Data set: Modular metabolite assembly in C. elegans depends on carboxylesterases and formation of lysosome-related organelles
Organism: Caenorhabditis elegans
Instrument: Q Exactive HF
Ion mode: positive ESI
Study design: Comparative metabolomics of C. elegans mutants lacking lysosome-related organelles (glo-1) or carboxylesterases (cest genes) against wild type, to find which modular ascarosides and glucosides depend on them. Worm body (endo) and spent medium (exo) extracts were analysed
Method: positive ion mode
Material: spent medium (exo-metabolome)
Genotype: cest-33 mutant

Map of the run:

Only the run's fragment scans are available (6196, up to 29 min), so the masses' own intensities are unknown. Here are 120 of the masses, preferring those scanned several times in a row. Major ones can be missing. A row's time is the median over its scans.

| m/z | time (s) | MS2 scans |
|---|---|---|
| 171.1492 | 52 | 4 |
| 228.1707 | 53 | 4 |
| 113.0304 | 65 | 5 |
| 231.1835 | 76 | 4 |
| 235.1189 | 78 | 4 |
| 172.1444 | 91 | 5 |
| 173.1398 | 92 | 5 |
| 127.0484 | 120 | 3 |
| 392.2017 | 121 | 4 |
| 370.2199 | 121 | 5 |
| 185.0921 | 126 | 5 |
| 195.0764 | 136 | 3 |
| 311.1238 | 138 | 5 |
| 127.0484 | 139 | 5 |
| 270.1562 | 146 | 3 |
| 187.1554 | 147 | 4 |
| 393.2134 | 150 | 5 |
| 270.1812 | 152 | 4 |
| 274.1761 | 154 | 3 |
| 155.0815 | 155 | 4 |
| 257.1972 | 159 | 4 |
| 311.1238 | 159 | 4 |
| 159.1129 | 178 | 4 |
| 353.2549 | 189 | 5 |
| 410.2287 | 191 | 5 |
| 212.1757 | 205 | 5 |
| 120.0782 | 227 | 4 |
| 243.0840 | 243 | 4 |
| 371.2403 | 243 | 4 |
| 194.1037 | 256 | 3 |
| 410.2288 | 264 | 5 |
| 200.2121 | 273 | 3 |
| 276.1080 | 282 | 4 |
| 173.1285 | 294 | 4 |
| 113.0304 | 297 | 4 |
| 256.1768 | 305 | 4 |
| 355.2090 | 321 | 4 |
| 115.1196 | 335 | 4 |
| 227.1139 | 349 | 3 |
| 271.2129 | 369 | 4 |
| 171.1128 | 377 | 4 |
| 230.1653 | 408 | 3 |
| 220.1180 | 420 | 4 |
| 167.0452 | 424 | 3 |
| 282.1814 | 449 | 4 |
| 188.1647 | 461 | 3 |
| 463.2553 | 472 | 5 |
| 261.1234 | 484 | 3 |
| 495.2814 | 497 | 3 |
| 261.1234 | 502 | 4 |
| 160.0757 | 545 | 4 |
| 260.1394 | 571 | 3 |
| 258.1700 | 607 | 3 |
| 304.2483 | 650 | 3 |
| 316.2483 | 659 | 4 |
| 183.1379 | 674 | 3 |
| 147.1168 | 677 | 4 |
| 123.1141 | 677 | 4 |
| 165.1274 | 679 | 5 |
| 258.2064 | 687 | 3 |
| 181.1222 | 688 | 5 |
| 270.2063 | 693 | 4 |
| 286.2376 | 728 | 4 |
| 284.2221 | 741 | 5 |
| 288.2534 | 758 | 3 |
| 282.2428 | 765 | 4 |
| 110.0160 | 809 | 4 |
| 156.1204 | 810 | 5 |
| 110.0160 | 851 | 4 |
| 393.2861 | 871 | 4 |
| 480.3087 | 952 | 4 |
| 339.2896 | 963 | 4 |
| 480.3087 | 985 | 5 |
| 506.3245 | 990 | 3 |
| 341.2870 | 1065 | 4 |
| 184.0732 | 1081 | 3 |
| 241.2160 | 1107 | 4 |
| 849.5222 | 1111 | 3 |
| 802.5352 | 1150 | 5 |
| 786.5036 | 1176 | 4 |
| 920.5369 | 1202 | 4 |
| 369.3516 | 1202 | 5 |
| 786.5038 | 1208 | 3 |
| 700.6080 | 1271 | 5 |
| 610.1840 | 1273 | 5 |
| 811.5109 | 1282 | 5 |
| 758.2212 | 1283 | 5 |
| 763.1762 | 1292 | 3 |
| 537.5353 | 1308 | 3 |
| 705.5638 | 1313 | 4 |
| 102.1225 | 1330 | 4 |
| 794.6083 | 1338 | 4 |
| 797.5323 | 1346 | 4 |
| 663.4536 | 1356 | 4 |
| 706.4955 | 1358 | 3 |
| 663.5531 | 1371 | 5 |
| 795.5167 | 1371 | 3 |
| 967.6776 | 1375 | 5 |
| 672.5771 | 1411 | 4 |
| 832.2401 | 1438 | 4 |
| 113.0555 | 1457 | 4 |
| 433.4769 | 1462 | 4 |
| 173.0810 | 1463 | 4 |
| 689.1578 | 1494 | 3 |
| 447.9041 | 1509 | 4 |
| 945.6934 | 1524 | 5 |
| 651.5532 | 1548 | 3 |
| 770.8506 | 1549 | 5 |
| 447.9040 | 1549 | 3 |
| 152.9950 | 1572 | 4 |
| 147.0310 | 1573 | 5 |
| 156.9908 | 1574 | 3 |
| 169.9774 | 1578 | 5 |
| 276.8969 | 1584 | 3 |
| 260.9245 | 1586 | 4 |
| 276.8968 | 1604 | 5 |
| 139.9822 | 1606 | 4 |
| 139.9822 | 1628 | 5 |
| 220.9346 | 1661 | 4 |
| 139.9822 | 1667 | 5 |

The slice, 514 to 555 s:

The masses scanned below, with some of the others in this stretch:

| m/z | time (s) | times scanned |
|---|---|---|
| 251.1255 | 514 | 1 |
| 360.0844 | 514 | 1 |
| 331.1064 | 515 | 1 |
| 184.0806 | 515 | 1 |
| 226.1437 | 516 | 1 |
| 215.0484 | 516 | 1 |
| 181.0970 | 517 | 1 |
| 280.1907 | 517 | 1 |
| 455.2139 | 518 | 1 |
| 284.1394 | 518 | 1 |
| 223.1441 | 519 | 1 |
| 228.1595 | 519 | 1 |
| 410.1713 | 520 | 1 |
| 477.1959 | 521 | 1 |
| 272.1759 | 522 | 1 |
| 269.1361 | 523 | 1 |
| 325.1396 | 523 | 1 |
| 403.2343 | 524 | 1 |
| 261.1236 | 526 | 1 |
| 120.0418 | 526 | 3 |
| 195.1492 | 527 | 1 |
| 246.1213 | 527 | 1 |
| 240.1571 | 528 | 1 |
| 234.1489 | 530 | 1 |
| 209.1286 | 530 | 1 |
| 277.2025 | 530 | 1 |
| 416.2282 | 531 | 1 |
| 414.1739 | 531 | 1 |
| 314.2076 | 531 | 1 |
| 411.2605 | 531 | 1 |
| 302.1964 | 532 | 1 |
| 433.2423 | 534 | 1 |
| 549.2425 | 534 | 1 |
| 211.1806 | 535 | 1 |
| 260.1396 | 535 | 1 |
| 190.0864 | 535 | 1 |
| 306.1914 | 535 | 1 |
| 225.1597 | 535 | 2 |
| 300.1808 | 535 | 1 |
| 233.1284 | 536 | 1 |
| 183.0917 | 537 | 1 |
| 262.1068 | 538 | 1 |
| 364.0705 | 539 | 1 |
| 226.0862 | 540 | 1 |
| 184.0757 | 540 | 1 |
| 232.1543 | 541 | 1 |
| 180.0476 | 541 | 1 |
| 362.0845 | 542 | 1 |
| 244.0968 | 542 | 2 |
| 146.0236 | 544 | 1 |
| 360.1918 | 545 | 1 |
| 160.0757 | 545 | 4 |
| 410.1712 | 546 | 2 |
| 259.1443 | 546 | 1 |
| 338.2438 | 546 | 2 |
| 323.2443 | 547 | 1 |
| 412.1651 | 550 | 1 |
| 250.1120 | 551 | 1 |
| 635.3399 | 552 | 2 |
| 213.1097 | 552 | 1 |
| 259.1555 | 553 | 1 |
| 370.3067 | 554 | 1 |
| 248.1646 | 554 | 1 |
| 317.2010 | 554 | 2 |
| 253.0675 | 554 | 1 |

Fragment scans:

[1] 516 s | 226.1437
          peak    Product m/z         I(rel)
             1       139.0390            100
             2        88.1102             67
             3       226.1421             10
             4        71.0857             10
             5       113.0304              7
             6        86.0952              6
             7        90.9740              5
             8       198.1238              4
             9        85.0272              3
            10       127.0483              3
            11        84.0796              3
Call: Composition C12H20NO3+; not identified further.
Annotated peaks:
226.1421: C12H20NO3+ (precursor)
139.0390: C7H7O3+ (C5H13N lost)
86.0952: C5H12N+
71.0857: C5H11+

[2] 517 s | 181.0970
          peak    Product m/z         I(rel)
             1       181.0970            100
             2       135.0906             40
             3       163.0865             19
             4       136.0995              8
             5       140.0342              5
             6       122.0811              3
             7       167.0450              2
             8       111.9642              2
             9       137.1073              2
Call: Composition C9H13N2O2+; not identified further.
Annotated peaks:
181.0970: C9H13N2O2+ (precursor)
163.0865: C9H11N2O+ (H2O lost)
136.0995: C8H12N2+•
135.0906: C8H11N2+ (CH2O2 lost)

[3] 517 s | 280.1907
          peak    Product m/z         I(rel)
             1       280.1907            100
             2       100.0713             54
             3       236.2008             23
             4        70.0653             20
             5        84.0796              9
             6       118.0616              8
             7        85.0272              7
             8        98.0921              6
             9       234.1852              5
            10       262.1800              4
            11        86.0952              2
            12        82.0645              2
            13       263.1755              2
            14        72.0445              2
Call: Likely formula C16H25NO3 ([M+H]+, ion C16H26NO3+).
Annotated peaks:
280.1907: C16H26NO3+ (precursor)
262.1800: C16H24NO2+ (H2O lost)
236.2008: C15H26NO+ (CO2 lost)
234.1852: C15H24NO+ (CH2O2 lost)
86.0952: C5H12N+
85.0272: C4H5O2+
84.0796: C5H10N+
82.0645: C5H8N+
70.0653: C4H8N+

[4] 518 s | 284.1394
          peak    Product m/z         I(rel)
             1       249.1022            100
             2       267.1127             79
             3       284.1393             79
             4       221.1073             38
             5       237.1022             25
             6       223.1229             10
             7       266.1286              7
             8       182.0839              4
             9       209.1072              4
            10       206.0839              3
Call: Likely formula C16H17N3O2 ([M+H]+, ion C16H18N3O2+).
Annotated peaks:
284.1393: C16H18N3O2+ (precursor)
267.1127: C16H15N2O2+ (NH3 lost)
266.1286: C16H16N3O+ (H2O lost)
249.1022: C16H13N2O+ (H2O + NH3 lost)
237.1022: C15H13N2O+ (CH5NO lost)
223.1229: C15H15N2+ (CH3NO2 lost)
221.1073: C15H13N2+ (CH5NO2 lost)
209.1072: C14H13N2+ (C2H5NO2 lost)

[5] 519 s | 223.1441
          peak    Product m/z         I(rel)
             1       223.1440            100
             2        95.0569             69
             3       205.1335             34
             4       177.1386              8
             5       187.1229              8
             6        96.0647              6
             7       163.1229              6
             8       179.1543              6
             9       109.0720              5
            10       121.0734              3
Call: Composition C12H19N2O2+; not identified further.

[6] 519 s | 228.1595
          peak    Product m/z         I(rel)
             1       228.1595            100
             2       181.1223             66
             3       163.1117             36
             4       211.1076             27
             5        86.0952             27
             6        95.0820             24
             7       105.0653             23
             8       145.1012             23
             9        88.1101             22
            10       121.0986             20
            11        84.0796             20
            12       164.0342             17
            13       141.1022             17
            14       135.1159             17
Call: Composition C12H22NO3+; not identified further.
Annotated peaks:
228.1595: C12H22NO3+ (precursor)
181.1223: C11H17O2+ (CH5NO lost)
163.1117: C11H15O+
145.1012: C11H13+
135.1159: C10H15+ (C2H7NO3 lost)
86.0952: C5H12N+
84.0796: C5H10N+

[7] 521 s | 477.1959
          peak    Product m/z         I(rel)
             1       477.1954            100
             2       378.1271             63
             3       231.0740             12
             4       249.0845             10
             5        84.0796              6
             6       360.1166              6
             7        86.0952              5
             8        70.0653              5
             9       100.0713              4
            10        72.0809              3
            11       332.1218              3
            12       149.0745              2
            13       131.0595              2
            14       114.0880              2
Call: Likely formula C20H30N4O8 ([M+Na]+, ion C20H30N4NaO8+). Likely class: Polypeptides.
Possible structures for C20H30N4O8 [M+Na]+ (probability):
CC(C)C(NC(=O)C(CCC(=O)O)NC(=O)C1CCCN1C(=O)C1CCC(=O)N1)C(=O)O (in silico): 0.15
none of these: 0.85
Annotated peaks:
477.1954: C20H30N4NaO8+ (precursor)
249.0845: C10H14N2NaO4+
231.0740: C10H12N2NaO3+
86.0952: C5H12N+
84.0796: C5H10N+
72.0809: C4H10N+
70.0653: C4H8N+

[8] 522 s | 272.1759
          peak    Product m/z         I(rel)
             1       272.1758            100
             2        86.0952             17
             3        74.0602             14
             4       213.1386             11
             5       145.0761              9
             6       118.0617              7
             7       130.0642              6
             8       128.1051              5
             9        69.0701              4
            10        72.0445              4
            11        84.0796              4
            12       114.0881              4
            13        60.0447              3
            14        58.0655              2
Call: Small ions: 130.0642 C9H8N+, 74.0602 C3H8NO+, 72.0445 C3H6NO+, 69.0701 C5H9+. Often a marker: 130.0642 (indole methylene); isomers are possible.

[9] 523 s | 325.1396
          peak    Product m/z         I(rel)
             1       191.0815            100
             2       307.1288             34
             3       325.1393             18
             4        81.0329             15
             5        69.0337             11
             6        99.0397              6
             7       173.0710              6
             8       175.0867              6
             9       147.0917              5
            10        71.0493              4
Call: [M+H]+ of C15H20N2O6: Quinoxalinedione + 2Methyl +, Cc1cc2[nH]c(=O)c(=O)n(CC(O)C(O)C(O)CO)c2cc1C, or an isomer much like it. Likely class: Diazanaphthalenes.
Possible structures for C15H20N2O6 [M+H]+ (probability):
Quinoxalinedione + 2Methyl +, Cc1cc2[nH]c(=O)c(=O)n(CC(O)C(O)C(O)CO)c2cc1C: 0.42
none of these: 0.58
Annotated peaks:
325.1393: C15H21N2O6+ (precursor)
191.0815: C10H11N2O2+
175.0867: C10H11N2O+
173.0710: C10H9N2O+
147.0917: C9H11N2+
81.0329: C5H5O+
71.0493: C4H7O+
69.0337: C4H5O+

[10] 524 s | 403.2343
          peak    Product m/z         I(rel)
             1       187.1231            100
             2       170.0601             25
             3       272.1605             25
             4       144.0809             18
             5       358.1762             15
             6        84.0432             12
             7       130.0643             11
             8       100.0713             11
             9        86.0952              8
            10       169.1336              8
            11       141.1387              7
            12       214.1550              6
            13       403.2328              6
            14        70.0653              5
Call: Likely formula C21H30N4O4 ([M+H]+, ion C21H31N4O4+). Likely class: Carboxylic acids and derivatives.
Possible structures for C21H30N4O4 [M+H]+ (probability):
CC(C)CC(NC(=O)C(Cc1c[nH]c2ccccc12)N(C)C)C(=O)NCC(=O)O (in silico): 0.12
none of these: 0.88
Annotated peaks:
403.2328: C21H31N4O4+ (precursor)
214.1550: C10H20N3O2+
187.1231: C12H15N2+
170.0601: C11H8NO+
169.1336: C9H17N2O+
144.0809: C10H10N+
141.1387: C8H17N2+
130.0643: C9H8N+
86.0952: C5H12N+
84.0432: C4H6NO+
70.0653: C4H8N+

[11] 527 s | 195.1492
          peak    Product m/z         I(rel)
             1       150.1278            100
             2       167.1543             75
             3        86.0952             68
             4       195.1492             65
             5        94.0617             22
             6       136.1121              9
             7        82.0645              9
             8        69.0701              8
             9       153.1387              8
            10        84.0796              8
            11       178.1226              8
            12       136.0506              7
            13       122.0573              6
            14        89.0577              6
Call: Composition C11H19N2O+; not identified further.
Annotated peaks:
195.1492: C11H19N2O+ (precursor)
178.1226: C11H16NO+ (NH3 lost)
167.1543: C10H19N2+ (CO lost)
153.1387: C9H17N2+ (C2H2O lost)
150.1278: C10H16N+ (CH3NO lost)
136.1121: C9H14N+ (C2H5NO lost)
86.0952: C5H12N+
84.0796: C5H10N+
82.0645: C5H8N+
69.0701: C5H9+

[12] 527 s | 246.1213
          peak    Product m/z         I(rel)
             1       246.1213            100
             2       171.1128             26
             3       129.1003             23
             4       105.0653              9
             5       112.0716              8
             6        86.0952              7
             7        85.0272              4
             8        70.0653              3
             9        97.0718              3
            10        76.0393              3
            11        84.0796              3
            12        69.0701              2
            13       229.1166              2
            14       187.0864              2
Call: Small ions: 105.0653 C3H9N2O2+, 76.0393 C2H6NO2+, 70.0653 C4H8N+, 69.0701 C5H9+.

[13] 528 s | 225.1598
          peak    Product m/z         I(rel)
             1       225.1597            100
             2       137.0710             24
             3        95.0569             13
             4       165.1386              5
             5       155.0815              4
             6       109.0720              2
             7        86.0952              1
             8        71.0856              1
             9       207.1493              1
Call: Likely formula C12H20N2O2 ([M+H]+, ion C12H21N2O2+).
Possible structures for C12H20N2O2 [M+H]+ (probability):
4-methoxy-5-methyl-1-(1-methylimidazol-2-yl)hexan-3-one, COC(C(=O)CCc1nccn1C)C(C)C: 0.12
none of these: 0.88
Annotated peaks:
225.1597: C12H21N2O2+ (precursor)
165.1386: C10H17N2+ (C2H4O2 lost)
155.0815: C7H11N2O2+ (C5H10 lost)
137.0710: C7H9N2O+ (C5H12O lost)

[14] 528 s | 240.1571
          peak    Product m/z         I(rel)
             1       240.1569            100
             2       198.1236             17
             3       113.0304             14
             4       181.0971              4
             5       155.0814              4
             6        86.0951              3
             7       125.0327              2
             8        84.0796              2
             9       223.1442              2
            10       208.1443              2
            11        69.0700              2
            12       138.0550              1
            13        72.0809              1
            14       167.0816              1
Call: Small ions: 72.0809 C4H10N+, 69.0700 C5H9+.

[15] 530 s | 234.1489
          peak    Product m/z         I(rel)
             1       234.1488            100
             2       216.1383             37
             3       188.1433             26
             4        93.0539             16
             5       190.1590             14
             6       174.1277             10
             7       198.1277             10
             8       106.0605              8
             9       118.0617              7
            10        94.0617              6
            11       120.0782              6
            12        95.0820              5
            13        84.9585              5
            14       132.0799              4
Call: Composition C14H20NO2+; not identified further.
Annotated peaks:
234.1488: C14H20NO2+ (precursor)
216.1383: C14H18NO+ (H2O lost)
198.1277: C14H16N+ (2 H2O lost)
190.1590: C13H20N+ (CO2 lost)
188.1433: C13H18N+ (CH2O2 lost)
174.1277: C12H16N+ (C2H4O2 lost)
132.0799: C9H10N+

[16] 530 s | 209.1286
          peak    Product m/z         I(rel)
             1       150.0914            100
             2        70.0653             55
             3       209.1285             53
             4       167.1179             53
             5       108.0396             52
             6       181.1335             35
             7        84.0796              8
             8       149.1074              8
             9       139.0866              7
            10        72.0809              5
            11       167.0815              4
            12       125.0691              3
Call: Composition C11H17N2O2+; not identified further.
Annotated peaks:
209.1285: C11H17N2O2+ (precursor)
181.1335: C10H17N2O+ (CO lost)
167.1179: C9H15N2O+ (C2H2O lost)
150.0914: C9H12NO+ (C2H5NO lost)
149.1074: C9H13N2+ (C2H4O2 lost)
139.0866: C7H11N2O+ (C4H6O lost)
84.0796: C5H10N+
72.0809: C4H10N+
70.0653: C4H8N+

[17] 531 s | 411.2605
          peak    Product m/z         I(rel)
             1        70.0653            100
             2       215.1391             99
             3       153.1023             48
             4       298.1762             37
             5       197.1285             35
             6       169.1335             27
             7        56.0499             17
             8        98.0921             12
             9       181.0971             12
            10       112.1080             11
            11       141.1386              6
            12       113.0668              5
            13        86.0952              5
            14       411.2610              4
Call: Likely formula C20H34N4O5 ([M+H]+, ion C20H35N4O5+). Likely class: Polypeptides.
Annotated peaks:
411.2610: C20H35N4O5+ (precursor)
298.1762: C16H26O5+•
215.1391: C10H19N2O3+
197.1285: C10H17N2O2+
181.0971: C9H13N2O2+
169.1335: C9H17N2O+
153.1023: C8H13N2O+
141.1386: C8H17N2+
86.0952: C5H12N+
70.0653: C4H8N+
56.0499: C3H6N+

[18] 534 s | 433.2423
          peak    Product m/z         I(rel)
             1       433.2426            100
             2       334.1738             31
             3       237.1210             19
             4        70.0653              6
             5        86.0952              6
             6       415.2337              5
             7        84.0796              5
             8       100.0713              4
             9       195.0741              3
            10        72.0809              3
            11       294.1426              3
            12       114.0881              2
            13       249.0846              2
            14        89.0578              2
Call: Appears at about the same time as scan 17, and the two masses fit one molecule, C20H34N4O5, as [M+H]+ there and [M+Na]+ here. So this ion is probably C20H34N4NaO5+.
Annotated peaks:
433.2426: C20H34N4NaO5+ (precursor)
334.1738: C17H27NaO5+•
249.0846: C10H14N2NaO4+
237.1210: C10H18N2NaO3+
195.0741: C7H12N2NaO3+
86.0952: C5H12N+
84.0796: C5H10N+
72.0809: C4H10N+
70.0653: C4H8N+

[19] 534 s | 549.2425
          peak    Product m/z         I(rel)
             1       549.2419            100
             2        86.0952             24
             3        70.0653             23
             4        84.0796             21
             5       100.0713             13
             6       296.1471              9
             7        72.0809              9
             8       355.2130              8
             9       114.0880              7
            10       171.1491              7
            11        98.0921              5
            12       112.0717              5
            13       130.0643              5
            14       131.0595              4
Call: Small ions: 171.1491 C9H19N2O+, 131.0595 C8H7N2+, 130.0643 C9H8N+, 72.0809 C4H10N+, 70.0653 C4H8N+. Often a marker: 130.0643 (indole methylene), 70.0653 (proline immonium); isomers are possible.

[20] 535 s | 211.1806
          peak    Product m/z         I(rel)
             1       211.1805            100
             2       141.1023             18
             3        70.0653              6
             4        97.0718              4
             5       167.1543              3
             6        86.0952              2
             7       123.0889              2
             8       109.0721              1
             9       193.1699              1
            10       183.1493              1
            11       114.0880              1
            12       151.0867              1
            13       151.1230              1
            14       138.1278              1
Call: Composition C12H23N2O+; not identified further.
Annotated peaks:
211.1805: C12H23N2O+ (precursor)
193.1699: C12H21N2+ (H2O lost)
183.1493: C10H19N2O+ (C2H4 lost)
167.1543: C10H19N2+ (C2H4O lost)
141.1023: C7H13N2O+ (C5H10 lost)
86.0952: C5H12N+
70.0653: C4H8N+

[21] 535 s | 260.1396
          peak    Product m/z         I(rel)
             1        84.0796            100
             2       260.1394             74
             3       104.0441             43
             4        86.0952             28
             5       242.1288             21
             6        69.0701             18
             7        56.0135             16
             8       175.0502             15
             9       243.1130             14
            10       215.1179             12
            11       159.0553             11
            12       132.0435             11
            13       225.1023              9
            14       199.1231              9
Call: Likely formula C14H17N3O2 ([M+H]+, ion C14H18N3O2+).
Annotated peaks:
260.1394: C14H18N3O2+ (precursor)
242.1288: C14H16N3O+ (H2O lost)
225.1023: C14H13N2O+ (H2O + NH3 lost)
215.1179: C13H15N2O+ (CH3NO lost)
199.1231: C13H15N2+ (CH3NO2 lost)
175.0502: C9H7N2O2+ (C5H11N lost)
159.0553: C9H7N2O+
132.0435: C8H6NO+
86.0952: C5H12N+
84.0796: C5H10N+
69.0701: C5H9+
56.0135: C2H2NO+

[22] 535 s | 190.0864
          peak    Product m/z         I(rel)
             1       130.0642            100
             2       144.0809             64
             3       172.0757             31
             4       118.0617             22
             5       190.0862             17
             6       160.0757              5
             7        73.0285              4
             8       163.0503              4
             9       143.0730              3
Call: Likely formula C11H11NO2 ([M+H]+, ion C11H12NO2+). Likely class: Indoles and derivatives.
Possible structures for C11H11NO2 [M+H]+ (probability):
2-hydroxy-3-(1H-indol-3-yl)propanal, O=CC(O)Cc1c[nH]c2ccccc12: 0.13
2-hydroxy-3-(1H-indol-2-yl)propanal, O=CC(O)Cc1cc2ccccc2[nH]1: 0.05
none of these: 0.82
Annotated peaks:
190.0862: C11H12NO2+ (precursor)
172.0757: C11H10NO+ (H2O lost)
160.0757: C10H10NO+ (CH2O lost)
144.0809: C10H10N+ (CH2O2 lost)
130.0642: C9H8N+ (C2H4O2 lost)

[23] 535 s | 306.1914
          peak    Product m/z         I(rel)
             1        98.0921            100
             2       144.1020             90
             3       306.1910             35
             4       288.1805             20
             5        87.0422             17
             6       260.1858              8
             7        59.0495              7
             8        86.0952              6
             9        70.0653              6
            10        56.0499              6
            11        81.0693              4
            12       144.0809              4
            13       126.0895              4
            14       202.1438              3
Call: Likely formula C14H27NO6 ([M+H]+, ion C14H28NO6+).

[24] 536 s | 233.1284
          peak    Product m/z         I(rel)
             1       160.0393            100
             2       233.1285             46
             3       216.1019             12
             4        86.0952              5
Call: Tentatively 2-(5-aminopentyl)isoindole-1,3-dione, NCCCCCN1C(=O)c2ccccc2C1=O or a related isomer (C13H16N2O2, [M+H]+). Likely class: Isoindoles and derivatives.
Possible structures for C13H16N2O2 [M+H]+ (probability):
2-(5-aminopentyl)isoindole-1,3-dione, NCCCCCN1C(=O)c2ccccc2C1=O: 0.45
none of these: 0.55
Annotated peaks:
233.1285: C13H17N2O2+ (precursor)
216.1019: C13H14NO2+ (NH3 lost)
160.0393: C9H6NO2+ (C4H11N lost)
86.0952: C5H12N+

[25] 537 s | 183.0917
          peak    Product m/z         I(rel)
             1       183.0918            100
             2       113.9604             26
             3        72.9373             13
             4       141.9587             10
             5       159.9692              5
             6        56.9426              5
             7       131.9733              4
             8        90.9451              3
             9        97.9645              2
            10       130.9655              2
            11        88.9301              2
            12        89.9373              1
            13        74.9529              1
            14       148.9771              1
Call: Reads as inorganic or metal-containing ion.

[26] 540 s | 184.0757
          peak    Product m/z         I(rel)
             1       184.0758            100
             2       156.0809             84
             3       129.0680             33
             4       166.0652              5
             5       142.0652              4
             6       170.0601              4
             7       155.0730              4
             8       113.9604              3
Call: Composition C12H10NO+; not identified further.
Annotated peaks:
184.0758: C12H10NO+ (precursor)
170.0601: C11H8NO+ (CH2 lost)
166.0652: C12H8N+ (H2O lost)
156.0809: C11H10N+ (CO lost)
142.0652: C10H8N+ (C2H2O lost)

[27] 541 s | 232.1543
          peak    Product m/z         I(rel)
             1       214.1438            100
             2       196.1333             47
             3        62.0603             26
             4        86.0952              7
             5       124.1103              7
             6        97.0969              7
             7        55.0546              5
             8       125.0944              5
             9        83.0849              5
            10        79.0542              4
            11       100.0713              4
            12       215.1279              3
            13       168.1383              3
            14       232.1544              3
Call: Composition C11H22NO4+; not identified further. Likely class: Hydroxy acids and derivatives.
Annotated peaks:
232.1544: C11H22NO4+ (precursor)
214.1438: C11H20NO3+ (H2O lost)
196.1333: C11H18NO2+ (2 H2O lost)
86.0952: C5H12N+
83.0849: C6H11+
62.0603: C2H8NO+
55.0546: C4H7+

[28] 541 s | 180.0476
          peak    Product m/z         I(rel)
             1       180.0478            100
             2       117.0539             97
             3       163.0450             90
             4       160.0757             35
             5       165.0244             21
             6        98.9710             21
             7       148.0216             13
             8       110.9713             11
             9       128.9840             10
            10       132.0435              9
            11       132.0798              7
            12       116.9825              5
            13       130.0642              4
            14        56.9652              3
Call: Best ion formula, uncertain: C9H10NOS+. This spectrum alone may not be enough to confirm it.

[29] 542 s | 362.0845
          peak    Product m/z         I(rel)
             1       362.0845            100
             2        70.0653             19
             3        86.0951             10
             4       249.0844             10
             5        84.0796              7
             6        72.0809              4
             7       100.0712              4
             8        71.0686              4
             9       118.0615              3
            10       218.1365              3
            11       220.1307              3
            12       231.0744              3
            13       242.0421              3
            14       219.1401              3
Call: Small ions: 72.0809 C4H10N+, 70.0653 C4H8N+. Often a marker: 70.0653 (proline immonium); isomers are possible.

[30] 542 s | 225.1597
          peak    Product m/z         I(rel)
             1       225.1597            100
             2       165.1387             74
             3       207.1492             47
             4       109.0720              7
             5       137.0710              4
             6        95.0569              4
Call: Likely formula C12H20N2O2 ([M+H]+, ion C12H21N2O2+).
Annotated peaks:
225.1597: C12H21N2O2+ (precursor)
207.1492: C12H19N2O+ (H2O lost)
165.1387: C10H17N2+ (C2H4O2 lost)
137.0710: C7H9N2O+ (C5H12O lost)

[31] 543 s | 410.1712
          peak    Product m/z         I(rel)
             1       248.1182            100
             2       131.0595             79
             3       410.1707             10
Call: Formula only (level 4): C22H23N3O5, [M+H]+.
Annotated peaks:
410.1707: C22H24N3O5+ (precursor)
248.1182: C16H14N3+
131.0595: C8H7N2+

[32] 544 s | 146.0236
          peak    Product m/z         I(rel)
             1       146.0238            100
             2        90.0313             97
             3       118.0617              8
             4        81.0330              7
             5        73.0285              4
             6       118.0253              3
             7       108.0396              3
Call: Best ion formula, uncertain: C8H4NO2+. This spectrum alone may not be enough to confirm it.

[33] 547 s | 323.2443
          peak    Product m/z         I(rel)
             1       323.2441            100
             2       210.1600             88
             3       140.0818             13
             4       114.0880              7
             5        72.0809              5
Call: Small ions: 72.0809 C4H10N+. Candidate ion formulas, none certain: C17H31N4O2+, score 0.29.

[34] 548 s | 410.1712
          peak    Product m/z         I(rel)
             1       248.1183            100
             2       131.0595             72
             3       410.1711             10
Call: C22H24N3O5+ fits the precursor's mass; [M+H]+ of C22H23N3O5. Structure not assigned.
Annotated peaks:
410.1711: C22H24N3O5+ (precursor)
131.0595: C8H7N2+

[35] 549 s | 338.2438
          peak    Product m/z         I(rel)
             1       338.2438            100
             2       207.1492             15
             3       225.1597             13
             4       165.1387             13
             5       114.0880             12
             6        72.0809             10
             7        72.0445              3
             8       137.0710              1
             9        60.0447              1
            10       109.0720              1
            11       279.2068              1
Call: Likely formula C18H31N3O3 ([M+H]+, ion C18H32N3O3+).
Possible structures for C18H31N3O3 [M+H]+ (probability):
Cc1nn(CC(C)C)c(C)c1CCC(=O)NC(CC(C)C)C(=O)O: 0.07
Cc1nn(CC(C)C)c(C)c1CCC(=O)N(CCC(=O)O)C(C)C: 0.04
none of these: 0.89
Annotated peaks:
338.2438: C18H32N3O3+ (precursor)
225.1597: C12H21N2O2+
207.1492: C12H19N2O+
165.1387: C10H17N2+
137.0710: C7H9N2O+
72.0809: C4H10N+
72.0445: C3H6NO+
60.0447: C2H6NO+

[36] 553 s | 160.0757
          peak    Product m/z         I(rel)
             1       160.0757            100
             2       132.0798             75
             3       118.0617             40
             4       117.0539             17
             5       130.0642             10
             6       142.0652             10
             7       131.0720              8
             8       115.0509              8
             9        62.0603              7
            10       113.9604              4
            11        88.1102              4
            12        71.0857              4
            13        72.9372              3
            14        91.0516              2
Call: Composition C10H10NO+; not identified further. Another ion of the same compound would help confirm this.
Annotated peaks:
160.0757: C10H10NO+ (precursor)
142.0652: C10H8N+ (H2O lost)
132.0798: C9H10N+ (CO lost)
131.0720: C9H9N+•
130.0642: C9H8N+ (CH2O lost)

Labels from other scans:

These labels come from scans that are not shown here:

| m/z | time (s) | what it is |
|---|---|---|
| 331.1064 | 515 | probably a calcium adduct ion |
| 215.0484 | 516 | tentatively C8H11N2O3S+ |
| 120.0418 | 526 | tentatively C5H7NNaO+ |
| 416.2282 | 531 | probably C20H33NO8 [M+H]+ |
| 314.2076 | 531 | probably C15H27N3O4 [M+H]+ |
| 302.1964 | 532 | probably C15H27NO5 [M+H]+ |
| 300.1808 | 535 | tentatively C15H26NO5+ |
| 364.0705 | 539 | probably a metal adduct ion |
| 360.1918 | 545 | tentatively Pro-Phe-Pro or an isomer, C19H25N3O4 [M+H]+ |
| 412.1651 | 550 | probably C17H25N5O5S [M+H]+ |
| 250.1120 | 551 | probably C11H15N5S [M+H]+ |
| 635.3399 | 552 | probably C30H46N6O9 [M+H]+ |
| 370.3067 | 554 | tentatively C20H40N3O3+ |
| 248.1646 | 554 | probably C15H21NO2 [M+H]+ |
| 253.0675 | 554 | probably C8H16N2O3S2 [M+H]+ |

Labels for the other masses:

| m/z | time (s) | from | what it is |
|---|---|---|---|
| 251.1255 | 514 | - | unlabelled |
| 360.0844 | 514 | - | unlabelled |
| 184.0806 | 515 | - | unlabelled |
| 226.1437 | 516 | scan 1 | C12H20NO3+ |
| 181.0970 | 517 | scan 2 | C9H13N2O2+ |
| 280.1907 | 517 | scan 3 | probably C16H25NO3 [M+H]+ |
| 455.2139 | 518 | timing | probably [M+H]+ of the molecule that gives 477.1959 (C20H30N4O8) |
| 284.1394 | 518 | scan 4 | probably C16H17N3O2 [M+H]+ |
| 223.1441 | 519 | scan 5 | probably C12H19N2O2+ |
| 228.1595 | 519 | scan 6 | C12H22NO3+ |
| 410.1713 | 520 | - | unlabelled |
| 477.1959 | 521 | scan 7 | probably C20H30N4O8 [M+Na]+ |
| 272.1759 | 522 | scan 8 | unlabelled |
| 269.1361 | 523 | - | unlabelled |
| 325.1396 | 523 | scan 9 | Quinoxalinedione + 2Methyl + or an isomer, C15H20N2O6 [M+H]+ |
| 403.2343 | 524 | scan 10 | probably C21H30N4O4 [M+H]+ |
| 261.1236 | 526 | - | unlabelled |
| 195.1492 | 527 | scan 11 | C11H19N2O+ |
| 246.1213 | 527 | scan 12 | unlabelled |
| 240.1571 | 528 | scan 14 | unlabelled |
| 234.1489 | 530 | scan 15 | C14H20NO2+ |
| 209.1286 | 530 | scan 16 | C11H17N2O2+ |
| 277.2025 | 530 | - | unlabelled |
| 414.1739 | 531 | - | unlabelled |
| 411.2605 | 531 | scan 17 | probably C20H34N4O5 [M+H]+ |
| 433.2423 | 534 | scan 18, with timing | probably [M+Na]+ of the molecule that gives 411.2605 (C20H34N4O5) |
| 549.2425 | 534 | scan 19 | unlabelled |
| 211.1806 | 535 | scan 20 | C12H23N2O+ |
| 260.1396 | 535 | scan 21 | probably C14H17N3O2 [M+H]+ |
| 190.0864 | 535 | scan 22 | probably C11H11NO2 [M+H]+ |
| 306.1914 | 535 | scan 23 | probably C14H27NO6 [M+H]+ |
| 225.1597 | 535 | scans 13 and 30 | probably C12H20N2O2 [M+H]+ |
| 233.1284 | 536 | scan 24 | tentatively 2-(5-aminopentyl)isoindole-1,3-dione or an isomer, C13H16N2O2 [M+H]+ |
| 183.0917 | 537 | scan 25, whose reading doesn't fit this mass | unlabelled |
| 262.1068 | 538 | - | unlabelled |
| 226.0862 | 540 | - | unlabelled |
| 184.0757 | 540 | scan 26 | C12H10NO+ |
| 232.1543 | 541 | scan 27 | C11H22NO4+ |
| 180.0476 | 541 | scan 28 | tentatively C9H10NOS+ |
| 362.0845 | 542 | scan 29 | unlabelled |
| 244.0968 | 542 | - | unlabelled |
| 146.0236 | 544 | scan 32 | tentatively C8H4NO2+ |
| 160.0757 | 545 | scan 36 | probably C10H10NO+ |
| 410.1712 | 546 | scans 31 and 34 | probably C22H23N3O5 [M+H]+ |
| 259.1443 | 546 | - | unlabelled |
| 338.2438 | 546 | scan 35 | probably C18H31N3O3 [M+H]+ |
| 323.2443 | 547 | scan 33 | unlabelled |
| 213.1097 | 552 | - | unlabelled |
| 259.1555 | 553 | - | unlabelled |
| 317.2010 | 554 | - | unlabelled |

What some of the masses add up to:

- At 521 s, 2 masses probably come from one molecule, C20H30N4O8: 477.1959 [M+Na]+ and 455.2139 [M+H]+.
- At 531 s, 2 masses probably come from one molecule, C20H34N4O5: 411.2605 [M+H]+ and 433.2423 [M+Na]+.